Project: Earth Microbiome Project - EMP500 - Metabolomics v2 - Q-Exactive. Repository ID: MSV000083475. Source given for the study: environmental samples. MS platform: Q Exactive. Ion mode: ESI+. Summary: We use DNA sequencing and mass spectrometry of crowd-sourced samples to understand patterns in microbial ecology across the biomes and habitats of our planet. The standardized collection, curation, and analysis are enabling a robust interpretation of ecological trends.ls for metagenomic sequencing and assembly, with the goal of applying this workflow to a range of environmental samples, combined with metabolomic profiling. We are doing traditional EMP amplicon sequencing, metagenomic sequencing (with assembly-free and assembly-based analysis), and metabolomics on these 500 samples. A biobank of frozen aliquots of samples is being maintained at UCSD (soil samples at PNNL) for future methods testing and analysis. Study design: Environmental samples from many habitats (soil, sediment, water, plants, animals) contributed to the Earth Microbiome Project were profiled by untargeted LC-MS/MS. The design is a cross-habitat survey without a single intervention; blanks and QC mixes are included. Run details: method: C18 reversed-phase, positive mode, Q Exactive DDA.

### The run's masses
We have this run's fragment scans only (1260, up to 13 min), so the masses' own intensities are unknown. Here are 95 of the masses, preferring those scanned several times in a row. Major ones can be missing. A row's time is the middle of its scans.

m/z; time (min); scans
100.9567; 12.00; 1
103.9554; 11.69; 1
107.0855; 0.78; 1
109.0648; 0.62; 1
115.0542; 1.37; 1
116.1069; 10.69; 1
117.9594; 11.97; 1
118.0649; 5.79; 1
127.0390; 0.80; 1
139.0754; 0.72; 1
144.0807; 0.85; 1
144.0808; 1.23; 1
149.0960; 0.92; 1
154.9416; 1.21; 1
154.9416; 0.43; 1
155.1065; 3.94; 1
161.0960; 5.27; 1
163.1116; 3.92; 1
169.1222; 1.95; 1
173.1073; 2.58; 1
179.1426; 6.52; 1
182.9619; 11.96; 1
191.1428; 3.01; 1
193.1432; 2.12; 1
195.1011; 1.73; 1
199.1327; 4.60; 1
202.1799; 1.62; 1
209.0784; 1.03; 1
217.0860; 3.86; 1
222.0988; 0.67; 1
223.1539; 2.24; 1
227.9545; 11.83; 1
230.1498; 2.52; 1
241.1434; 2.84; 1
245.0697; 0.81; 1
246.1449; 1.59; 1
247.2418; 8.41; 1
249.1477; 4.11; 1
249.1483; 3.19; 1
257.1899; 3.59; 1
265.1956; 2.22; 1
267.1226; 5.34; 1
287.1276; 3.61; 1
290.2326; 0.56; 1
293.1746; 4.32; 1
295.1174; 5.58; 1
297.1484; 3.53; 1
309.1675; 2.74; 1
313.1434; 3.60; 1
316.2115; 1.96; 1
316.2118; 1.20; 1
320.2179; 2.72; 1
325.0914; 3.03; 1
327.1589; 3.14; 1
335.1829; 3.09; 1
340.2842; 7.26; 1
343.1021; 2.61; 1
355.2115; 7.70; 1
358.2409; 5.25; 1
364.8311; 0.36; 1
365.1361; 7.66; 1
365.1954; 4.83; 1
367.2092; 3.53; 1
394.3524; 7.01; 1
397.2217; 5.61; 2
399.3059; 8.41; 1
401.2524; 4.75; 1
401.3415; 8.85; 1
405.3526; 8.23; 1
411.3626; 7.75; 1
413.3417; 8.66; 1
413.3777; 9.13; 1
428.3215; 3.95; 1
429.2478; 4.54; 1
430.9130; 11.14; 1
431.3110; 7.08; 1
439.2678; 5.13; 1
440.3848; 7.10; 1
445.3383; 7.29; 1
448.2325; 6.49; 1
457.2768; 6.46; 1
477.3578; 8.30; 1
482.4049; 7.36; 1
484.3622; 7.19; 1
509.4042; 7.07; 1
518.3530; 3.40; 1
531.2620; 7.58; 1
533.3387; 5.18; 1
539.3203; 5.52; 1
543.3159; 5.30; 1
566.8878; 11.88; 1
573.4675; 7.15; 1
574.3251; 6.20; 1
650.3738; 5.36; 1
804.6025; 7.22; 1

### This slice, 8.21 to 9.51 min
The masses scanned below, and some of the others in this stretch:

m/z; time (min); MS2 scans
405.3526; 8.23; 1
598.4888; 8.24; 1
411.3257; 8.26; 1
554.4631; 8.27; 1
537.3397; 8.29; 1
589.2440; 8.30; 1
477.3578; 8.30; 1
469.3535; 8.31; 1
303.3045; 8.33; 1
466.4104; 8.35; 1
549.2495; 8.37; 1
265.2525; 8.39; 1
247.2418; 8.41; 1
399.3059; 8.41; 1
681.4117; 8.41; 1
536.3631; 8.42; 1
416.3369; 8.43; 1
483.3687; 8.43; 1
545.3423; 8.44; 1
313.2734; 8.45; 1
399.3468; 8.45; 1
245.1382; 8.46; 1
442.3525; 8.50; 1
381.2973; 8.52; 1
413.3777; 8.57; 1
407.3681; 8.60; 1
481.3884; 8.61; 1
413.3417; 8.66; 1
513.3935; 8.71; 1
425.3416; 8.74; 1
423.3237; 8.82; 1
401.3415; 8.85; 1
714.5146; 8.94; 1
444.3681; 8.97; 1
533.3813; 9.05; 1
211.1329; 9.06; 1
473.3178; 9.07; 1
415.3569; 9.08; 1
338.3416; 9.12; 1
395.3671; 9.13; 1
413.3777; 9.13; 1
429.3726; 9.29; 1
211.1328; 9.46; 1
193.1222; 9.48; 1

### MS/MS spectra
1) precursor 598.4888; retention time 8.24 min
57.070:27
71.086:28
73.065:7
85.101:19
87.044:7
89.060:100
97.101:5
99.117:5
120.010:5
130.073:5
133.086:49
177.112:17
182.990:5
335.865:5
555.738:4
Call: Likely formula C31H64O9 ([M+NH4]+, ion C31H68NO9+). Estimated probability 0.98. Class: Organooxygen compounds.
Peak assignments: 99.117: C7H15+; 97.101: C7H13+; 87.044: C4H7O2+; 85.101: C6H13+; 73.065: C4H9O+; 71.086: C5H11+; 57.070: C4H9+

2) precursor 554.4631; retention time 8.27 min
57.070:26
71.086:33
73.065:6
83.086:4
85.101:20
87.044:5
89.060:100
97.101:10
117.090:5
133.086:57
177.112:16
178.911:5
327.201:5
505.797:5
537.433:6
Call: Likely formula C29H60O8 ([M+NH4]+, ion C29H64NO8+). Estimated probability 0.99.
Peak assignments: 327.201: C14H31O8+; 117.090: C6H13O2+; 97.101: C7H13+; 87.044: C4H7O2+; 85.101: C6H13+; 83.086: C6H11+; 73.065: C4H9O+; 71.086: C5H11+; 57.070: C4H9+

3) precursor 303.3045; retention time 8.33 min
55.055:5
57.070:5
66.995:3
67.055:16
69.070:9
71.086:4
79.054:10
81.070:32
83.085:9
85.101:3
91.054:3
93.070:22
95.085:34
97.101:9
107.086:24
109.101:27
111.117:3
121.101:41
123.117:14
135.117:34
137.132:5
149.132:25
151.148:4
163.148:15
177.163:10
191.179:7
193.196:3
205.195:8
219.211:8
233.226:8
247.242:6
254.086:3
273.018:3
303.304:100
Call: Composition C22H39+; not identified further. Estimated probability 0.98.
Peak assignments: 303.304: C22H39+ precursor; 247.242: C18H31+ (loss of C4H8); 233.226: C17H29+ (loss of C5H10); 219.211: C16H27+ (loss of C6H12); 205.195: C15H25+ (loss of C7H14); 191.179: C14H23+ (loss of C8H16); 177.163: C13H21+ (loss of C9H18); 163.148: C12H19+ (loss of C10H20); 151.148: C11H19+ (loss of C11H20); 149.132: C11H17+ (loss of C11H22); 137.132: C10H17+ (loss of C12H22); 135.117: C10H15+ (loss of C12H24); 123.117: C9H15+ (loss of C13H24); 121.101: C9H13+ (loss of C13H26); 111.117: C8H15+ (loss of C14H24); 109.101: C8H13+ (loss of C14H26); 107.086: C8H11+ (loss of C14H28); 97.101: C7H13+; 95.085: C7H11+; 93.070: C7H9+; 91.054: C7H7+; 85.101: C6H13+; 83.085: C6H11+; 81.070: C6H9+; 79.054: C6H7+; 71.086: C5H11+; 69.070: C5H9+; 67.055: C5H7+; 57.070: C4H9+; 55.055: C4H7+

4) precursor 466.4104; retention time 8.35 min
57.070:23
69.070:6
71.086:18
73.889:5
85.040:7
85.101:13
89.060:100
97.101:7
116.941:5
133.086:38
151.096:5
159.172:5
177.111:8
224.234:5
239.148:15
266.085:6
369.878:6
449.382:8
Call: Likely formula C25H52O6 ([M+NH4]+, ion C25H56NO6+). Estimated probability 0.95.
Peak assignments: 239.148: C10H23O6+; 151.096: C6H15O4+; 97.101: C7H13+; 85.101: C6H13+; 71.086: C5H11+; 69.070: C5H9+; 57.070: C4H9+

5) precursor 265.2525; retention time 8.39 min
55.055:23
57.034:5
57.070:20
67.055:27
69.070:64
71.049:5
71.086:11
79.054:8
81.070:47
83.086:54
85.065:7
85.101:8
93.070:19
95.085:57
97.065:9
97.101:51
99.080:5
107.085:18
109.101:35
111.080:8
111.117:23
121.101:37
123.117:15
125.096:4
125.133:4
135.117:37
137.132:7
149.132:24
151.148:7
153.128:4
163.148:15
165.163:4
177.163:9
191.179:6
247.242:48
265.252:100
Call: Composition C18H33O+; not identified further. Estimated probability 1.00. Class: Fatty Acyls.
Peak assignments: 265.252: C18H33O+ precursor; 247.242: C18H31+ (loss of H2O); 191.179: C14H23+ (loss of C4H10O); 177.163: C13H21+ (loss of C5H12O); 165.163: C12H21+ (loss of C6H12O); 163.148: C12H19+ (loss of C6H14O); 153.128: C10H17O+ (loss of C8H16); 151.148: C11H19+ (loss of C7H14O); 149.132: C11H17+ (loss of C7H16O); 137.132: C10H17+ (loss of C8H16O); 135.117: C10H15+ (loss of C8H18O); 125.133: C9H17+ (loss of C9H16O); 125.096: C8H13O+ (loss of C10H20); 123.117: C9H15+ (loss of C9H18O); 121.101: C9H13+ (loss of C9H20O); 111.117: C8H15+ (loss of C10H18O); 111.080: C7H11O+ (loss of C11H22); 109.101: C8H13+ (loss of C10H20O); 107.085: C8H11+ (loss of C10H22O); 99.080: C6H11O+ (loss of C12H22); 97.101: C7H13+ (loss of C11H20O); 97.065: C6H9O+ (loss of C12H24); 95.085: C7H11+ (loss of C11H22O); 93.070: C7H9+ (loss of C11H24O); 85.101: C6H13+ (loss of C12H20O); 85.065: C5H9O+ (loss of C13H24); 83.086: C6H11+ (loss of C12H22O); 81.070: C6H9+ (loss of C12H24O); 79.054: C6H7+ (loss of C12H26O); 71.086: C5H11+ (loss of C13H22O); 71.049: C4H7O+ (loss of C14H26); 69.070: C5H9+ (loss of C13H24O); 67.055: C5H7+ (loss of C13H26O); 57.070: C4H9+; 57.034: C3H5O+; 55.055: C4H7+

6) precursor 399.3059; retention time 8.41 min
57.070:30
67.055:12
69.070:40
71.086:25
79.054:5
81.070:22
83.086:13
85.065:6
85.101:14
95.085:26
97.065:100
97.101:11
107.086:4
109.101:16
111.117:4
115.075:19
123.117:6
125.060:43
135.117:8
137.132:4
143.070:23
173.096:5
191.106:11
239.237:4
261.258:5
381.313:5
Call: Fragments with one fitting formula: 143.070 C7H11O3+, 135.117 C10H15+, 125.060 C7H9O2+, 123.117 C9H15+, 115.075 C6H11O2+, 109.101 C8H13+, 97.101 C7H13+, 97.065 C6H9O+, 95.085 C7H11+, 85.101 C6H13+, 85.065 C5H9O+, 83.086 C6H11+, 81.070 C6H9+, 71.086 C5H11+, 69.070 C5H9+, 67.055 C5H7+, 57.070 C4H9+.

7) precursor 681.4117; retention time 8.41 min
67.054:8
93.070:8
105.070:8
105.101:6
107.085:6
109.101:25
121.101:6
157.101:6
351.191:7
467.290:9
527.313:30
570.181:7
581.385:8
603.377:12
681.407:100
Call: Fragments with one fitting formula: 157.101 C12H13+, 109.101 C8H13+, 107.085 C8H11+, 105.070 C8H9+, 93.070 C7H9+, 67.054 C5H7+.

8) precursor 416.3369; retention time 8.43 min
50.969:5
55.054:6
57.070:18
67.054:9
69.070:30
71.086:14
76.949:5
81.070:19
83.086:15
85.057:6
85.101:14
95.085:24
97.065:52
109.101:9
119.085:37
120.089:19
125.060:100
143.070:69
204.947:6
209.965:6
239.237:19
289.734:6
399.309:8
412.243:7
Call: Composition C23H46NO5+; not identified further. Estimated probability 1.00. Class: Fatty Acyls.
Peak assignments: 399.309: C23H43O5+ (loss of NH3); 239.237: C16H31O+ (loss of C7H15NO4); 143.070: C7H11O3+; 125.060: C7H9O2+; 119.085: C9H11+; 109.101: C8H13+; 97.065: C6H9O+; 95.085: C7H11+; 85.101: C6H13+; 83.086: C6H11+; 81.070: C6H9+; 71.086: C5H11+; 69.070: C5H9+; 67.054: C5H7+; 57.070: C4H9+; 55.054: C4H7+

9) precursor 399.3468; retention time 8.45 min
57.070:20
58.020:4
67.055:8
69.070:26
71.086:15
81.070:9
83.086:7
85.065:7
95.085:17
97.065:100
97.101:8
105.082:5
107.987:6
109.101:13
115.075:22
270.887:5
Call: Likely formula C24H46O4 ([M+H]+, ion C24H47O4+). Estimated probability 0.83.
Peak assignments: 115.075: C6H11O2+; 109.101: C8H13+; 97.101: C7H13+; 97.065: C6H9O+; 95.085: C7H11+; 85.065: C5H9O+; 83.086: C6H11+; 81.070: C6H9+; 71.086: C5H11+; 69.070: C5H9+; 67.055: C5H7+; 57.070: C4H9+

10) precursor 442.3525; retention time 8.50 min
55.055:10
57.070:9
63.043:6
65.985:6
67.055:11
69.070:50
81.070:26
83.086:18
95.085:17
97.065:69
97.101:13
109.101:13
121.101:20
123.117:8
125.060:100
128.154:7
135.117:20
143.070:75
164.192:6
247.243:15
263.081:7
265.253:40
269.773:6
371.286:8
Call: Likely formula C25H44O5 ([M+NH4]+, ion C25H48NO5+). Estimated probability 0.98.
Peak assignments: 265.253: C18H33O+ (loss of C7H15NO4); 143.070: C7H11O3+; 135.117: C10H15+; 125.060: C7H9O2+; 123.117: C9H15+; 121.101: C9H13+; 109.101: C8H13+; 97.101: C7H13+; 97.065: C6H9O+; 95.085: C7H11+; 83.086: C6H11+; 81.070: C6H9+; 69.070: C5H9+; 67.055: C5H7+; 57.070: C4H9+; 55.055: C4H7+

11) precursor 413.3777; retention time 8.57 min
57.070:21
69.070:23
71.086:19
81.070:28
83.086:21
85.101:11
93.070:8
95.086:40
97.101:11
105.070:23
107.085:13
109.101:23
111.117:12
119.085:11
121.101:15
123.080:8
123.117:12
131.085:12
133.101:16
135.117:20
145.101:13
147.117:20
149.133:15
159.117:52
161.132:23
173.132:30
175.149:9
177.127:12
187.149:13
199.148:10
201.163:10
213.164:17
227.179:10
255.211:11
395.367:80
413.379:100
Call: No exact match. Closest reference: 7alpha-Hydroxycholesterol, CC(C)CCCC(C)C1CCC2C3C(O)C=C4CC(O)CCC4(C)C3CCC12C ([M+H-H2O]+ 385.3465), shifted by +28.0313 (+C2H4). That gives C29H49O+.
Peak assignments: 413.379: C29H49O+ precursor; 395.367: C29H47+ (loss of H2O); 255.211: C19H27+ (loss of C10H22O); 227.179: C17H23+ (loss of C12H26O); 213.164: C16H21+; 201.163: C15H21+; 199.148: C15H19+; 187.149: C14H19+; 177.127: C12H17O+; 175.149: C13H19+; 173.132: C13H17+; 161.132: C12H17+; 159.117: C12H15+; 149.133: C11H17+; 147.117: C11H15+; 145.101: C11H13+; 135.117: C10H15+; 133.101: C10H13+; 131.085: C10H11+; 123.117: C9H15+; 121.101: C9H13+; 119.085: C9H11+; 111.117: C8H15+; 109.101: C8H13+; 107.085: C8H11+; 105.070: C8H9+; 97.101: C7H13+; 95.086: C7H11+; 93.070: C7H9+; 85.101: C6H13+; 83.086: C6H11+; 81.070: C6H9+; 71.086: C5H11+; 69.070: C5H9+; 57.070: C4H9+

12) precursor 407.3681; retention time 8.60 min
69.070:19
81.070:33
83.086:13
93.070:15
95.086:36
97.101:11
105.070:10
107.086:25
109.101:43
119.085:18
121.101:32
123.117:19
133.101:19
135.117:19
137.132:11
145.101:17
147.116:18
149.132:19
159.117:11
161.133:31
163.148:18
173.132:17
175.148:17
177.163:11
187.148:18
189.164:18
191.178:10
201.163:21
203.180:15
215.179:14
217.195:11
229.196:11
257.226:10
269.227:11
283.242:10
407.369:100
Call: Composition C30H47+; not identified further. Estimated probability 0.97.
Peak assignments: 407.369: C30H47+ precursor; 283.242: C21H31+ (loss of C9H16); 269.227: C20H29+ (loss of C10H18); 257.226: C19H29+ (loss of C11H18); 217.195: C16H25+ (loss of C14H22); 215.179: C16H23+ (loss of C14H24); 203.180: C15H23+; 201.163: C15H21+; 191.178: C14H23+; 189.164: C14H21+; 187.148: C14H19+; 177.163: C13H21+; 175.148: C13H19+; 173.132: C13H17+; 163.148: C12H19+; 161.133: C12H17+; 159.117: C12H15+; 149.132: C11H17+; 147.116: C11H15+; 145.101: C11H13+; 137.132: C10H17+; 135.117: C10H15+; 133.101: C10H13+; 123.117: C9H15+; 121.101: C9H13+; 119.085: C9H11+; 109.101: C8H13+; 107.086: C8H11+; 105.070: C8H9+; 97.101: C7H13+; 95.086: C7H11+; 93.070: C7H9+; 83.086: C6H11+; 81.070: C6H9+; 69.070: C5H9+

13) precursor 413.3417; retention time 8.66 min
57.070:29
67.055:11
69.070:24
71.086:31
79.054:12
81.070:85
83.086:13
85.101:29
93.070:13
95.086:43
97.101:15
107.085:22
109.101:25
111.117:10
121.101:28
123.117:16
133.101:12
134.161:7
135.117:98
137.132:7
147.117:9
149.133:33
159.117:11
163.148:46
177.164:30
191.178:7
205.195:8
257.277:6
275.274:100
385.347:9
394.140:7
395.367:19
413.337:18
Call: Composition C28H45O2+; not identified further. Estimated probability 0.96.
Peak assignments: 413.337: C28H45O2+ precursor; 385.347: C27H45O+ (loss of CO); 275.274: C20H35+ (loss of C8H10O2); 205.195: C15H25+; 191.178: C14H23+; 177.164: C13H21+; 163.148: C12H19+; 159.117: C12H15+; 149.133: C11H17+; 147.117: C11H15+; 137.132: C10H17+; 135.117: C10H15+; 133.101: C10H13+; 123.117: C9H15+; 121.101: C9H13+; 111.117: C8H15+; 109.101: C8H13+; 107.085: C8H11+; 97.101: C7H13+; 95.086: C7H11+; 93.070: C7H9+; 85.101: C6H13+; 83.086: C6H11+; 81.070: C6H9+; 79.054: C6H7+; 71.086: C5H11+; 69.070: C5H9+; 67.055: C5H7+; 57.070: C4H9+

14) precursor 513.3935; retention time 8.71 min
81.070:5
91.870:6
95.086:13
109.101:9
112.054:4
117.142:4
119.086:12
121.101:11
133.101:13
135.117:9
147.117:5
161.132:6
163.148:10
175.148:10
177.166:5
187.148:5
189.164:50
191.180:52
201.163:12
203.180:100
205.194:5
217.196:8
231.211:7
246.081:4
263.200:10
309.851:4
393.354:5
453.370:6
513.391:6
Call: Composition C33H53O4+; not identified further. Estimated probability 1.00. Class: Prenol lipids.
Peak assignments: 513.391: C33H53O4+ precursor; 263.200: C17H27O2+; 231.211: C17H27+; 217.196: C16H25+; 205.194: C15H25+; 203.180: C15H23+; 201.163: C15H21+; 191.180: C14H23+; 189.164: C14H21+; 187.148: C14H19+; 175.148: C13H19+; 163.148: C12H19+; 161.132: C12H17+; 147.117: C11H15+; 135.117: C10H15+; 133.101: C10H13+; 121.101: C9H13+; 119.086: C9H11+; 109.101: C8H13+; 95.086: C7H11+; 81.070: C6H9+

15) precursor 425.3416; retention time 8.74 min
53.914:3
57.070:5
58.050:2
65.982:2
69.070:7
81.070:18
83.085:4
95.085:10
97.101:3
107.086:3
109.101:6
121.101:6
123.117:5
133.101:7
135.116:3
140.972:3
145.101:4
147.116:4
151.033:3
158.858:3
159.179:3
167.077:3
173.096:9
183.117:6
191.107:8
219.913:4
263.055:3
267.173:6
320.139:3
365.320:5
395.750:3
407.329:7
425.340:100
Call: Composition C29H45O2+; not identified further. Estimated probability 0.98.
Peak assignments: 425.340: C29H45O2+ precursor; 365.320: C27H41+ (loss of C2H4O2); 267.173: C19H23O+ (loss of C10H22O); 191.107: C12H15O2+; 183.117: C14H15+; 173.096: C12H13O+; 147.116: C11H15+; 145.101: C11H13+; 135.116: C10H15+; 133.101: C10H13+; 123.117: C9H15+; 121.101: C9H13+; 109.101: C8H13+; 107.086: C8H11+; 97.101: C7H13+; 95.085: C7H11+; 83.085: C6H11+; 81.070: C6H9+; 69.070: C5H9+; 57.070: C4H9+

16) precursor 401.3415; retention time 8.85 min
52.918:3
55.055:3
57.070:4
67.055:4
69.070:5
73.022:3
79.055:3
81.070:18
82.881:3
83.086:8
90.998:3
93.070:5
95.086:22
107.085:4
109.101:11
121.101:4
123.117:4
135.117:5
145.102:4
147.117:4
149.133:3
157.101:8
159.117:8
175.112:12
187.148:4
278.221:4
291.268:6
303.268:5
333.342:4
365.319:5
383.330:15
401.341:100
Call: Composition C27H45O2+; not identified further. Estimated probability 1.00. Class: Steroids and steroid derivatives.
Peak assignments: 401.341: C27H45O2+ precursor; 383.330: C27H43O+ (loss of H2O); 303.268: C21H35O+ (loss of C6H10O); 291.268: C20H35O+ (loss of C7H10O); 187.148: C14H19+; 175.112: C12H15O+; 159.117: C12H15+; 157.101: C12H13+; 147.117: C11H15+; 145.102: C11H13+; 135.117: C10H15+; 123.117: C9H15+; 121.101: C9H13+; 109.101: C8H13+; 107.085: C8H11+; 95.086: C7H11+; 93.070: C7H9+; 83.086: C6H11+; 81.070: C6H9+; 79.055: C6H7+; 69.070: C5H9+; 67.055: C5H7+; 57.070: C4H9+; 55.055: C4H7+

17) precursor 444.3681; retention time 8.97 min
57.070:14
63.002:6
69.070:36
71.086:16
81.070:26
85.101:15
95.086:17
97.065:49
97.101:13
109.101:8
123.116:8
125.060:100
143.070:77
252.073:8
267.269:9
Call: Composition C25H50NO5+; not identified further. Estimated probability 1.00. Class: Fatty Acyls.
Peak assignments: 143.070: C7H11O3+; 125.060: C7H9O2+; 123.116: C9H15+; 109.101: C8H13+; 97.101: C7H13+; 97.065: C6H9O+; 95.086: C7H11+; 85.101: C6H13+; 81.070: C6H9+; 71.086: C5H11+; 69.070: C5H9+; 57.070: C4H9+

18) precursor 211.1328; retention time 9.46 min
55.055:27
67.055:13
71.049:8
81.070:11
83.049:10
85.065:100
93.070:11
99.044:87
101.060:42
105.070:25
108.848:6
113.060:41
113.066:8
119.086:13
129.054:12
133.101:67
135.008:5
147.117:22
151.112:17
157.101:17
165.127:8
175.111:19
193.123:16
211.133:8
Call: Composition C12H19O3+; not identified further. Estimated probability 1.00.
Peak assignments: 211.133: C12H19O3+ precursor; 193.123: C12H17O2+ (loss of H2O); 175.111: C12H15O+ (loss of 2 H2O); 165.127: C11H17O+ (loss of CH2O2); 157.101: C12H13+ (loss of 3 H2O); 151.112: C10H15O+ (loss of C2H4O2); 147.117: C11H15+ (loss of CH2O2 + H2O); 133.101: C10H13+ (loss of C2H6O3); 129.054: C6H9O3+ (loss of C6H10); 119.086: C9H11+ (loss of C3H8O3); 113.060: C6H9O2+ (loss of C6H10O); 105.070: C8H9+ (loss of C4H10O3); 101.060: C5H9O2+ (loss of C7H10O); 99.044: C5H7O2+ (loss of C7H12O); 93.070: C7H9+ (loss of C5H10O3); 85.065: C5H9O+ (loss of C7H10O2); 83.049: C5H7O+ (loss of C7H12O2); 81.070: C6H9+ (loss of C6H10O3); 71.049: C4H7O+ (loss of C8H12O2); 67.055: C5H7+ (loss of C7H12O3); 55.055: C4H7+ (loss of C8H12O3)

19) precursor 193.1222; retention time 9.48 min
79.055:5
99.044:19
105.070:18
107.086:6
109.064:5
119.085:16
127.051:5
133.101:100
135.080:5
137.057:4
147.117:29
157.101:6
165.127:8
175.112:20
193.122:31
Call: Composition C12H17O2+; not identified further. Estimated probability 1.00.
Peak assignments: 193.122: C12H17O2+ precursor; 175.112: C12H15O+ (loss of H2O); 165.127: C11H17O+ (loss of CO); 157.101: C12H13+ (loss of 2 H2O); 147.117: C11H15+ (loss of CH2O2); 135.080: C9H11O+ (loss of C3H6O); 133.101: C10H13+ (loss of C2H4O2); 119.085: C9H11+ (loss of C3H6O2); 109.064: C7H9O+ (loss of C5H8O); 107.086: C8H11+ (loss of C4H6O2); 105.070: C8H9+ (loss of C4H8O2); 99.044: C5H7O2+ (loss of C7H10); 79.055: C6H7+ (loss of C6H10O2)

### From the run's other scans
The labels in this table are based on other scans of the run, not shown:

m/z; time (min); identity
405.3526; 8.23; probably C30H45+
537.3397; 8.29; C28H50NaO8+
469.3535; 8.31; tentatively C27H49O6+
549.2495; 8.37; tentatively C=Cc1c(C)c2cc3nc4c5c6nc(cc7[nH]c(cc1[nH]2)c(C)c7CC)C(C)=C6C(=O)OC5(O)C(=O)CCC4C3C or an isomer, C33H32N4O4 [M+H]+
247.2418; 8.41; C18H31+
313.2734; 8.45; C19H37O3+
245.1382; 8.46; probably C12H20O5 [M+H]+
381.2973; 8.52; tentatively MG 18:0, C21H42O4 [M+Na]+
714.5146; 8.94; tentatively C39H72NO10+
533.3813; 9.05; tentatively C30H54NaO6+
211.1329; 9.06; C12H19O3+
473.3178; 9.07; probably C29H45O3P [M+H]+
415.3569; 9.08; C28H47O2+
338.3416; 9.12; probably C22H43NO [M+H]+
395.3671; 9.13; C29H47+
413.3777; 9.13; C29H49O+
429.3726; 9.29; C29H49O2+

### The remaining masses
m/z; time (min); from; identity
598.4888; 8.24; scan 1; probably C31H64O9 [M+NH4]+
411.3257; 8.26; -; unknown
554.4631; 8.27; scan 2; probably C29H60O8 [M+NH4]+
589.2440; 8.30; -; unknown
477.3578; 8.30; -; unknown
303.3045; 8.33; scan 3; C22H39+
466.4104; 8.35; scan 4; probably C25H52O6 [M+NH4]+
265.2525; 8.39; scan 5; C18H33O+
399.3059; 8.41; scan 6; unknown
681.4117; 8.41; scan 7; unknown
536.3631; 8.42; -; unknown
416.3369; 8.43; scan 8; C23H46NO5+
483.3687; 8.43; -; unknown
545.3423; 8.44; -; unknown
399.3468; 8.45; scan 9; probably C24H46O4 [M+H]+
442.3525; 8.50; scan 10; probably C25H44O5 [M+NH4]+
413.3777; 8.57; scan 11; C29H49O+
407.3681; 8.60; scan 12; C30H47+
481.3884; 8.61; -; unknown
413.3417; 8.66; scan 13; C28H45O2+
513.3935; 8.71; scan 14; C33H53O4+
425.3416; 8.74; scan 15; C29H45O2+
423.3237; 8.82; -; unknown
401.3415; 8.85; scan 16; C27H45O2+
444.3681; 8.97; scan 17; C25H50NO5+
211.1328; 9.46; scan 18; C12H19O3+
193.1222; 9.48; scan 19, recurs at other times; C12H17O2+ (perhaps background, or a peak's tail)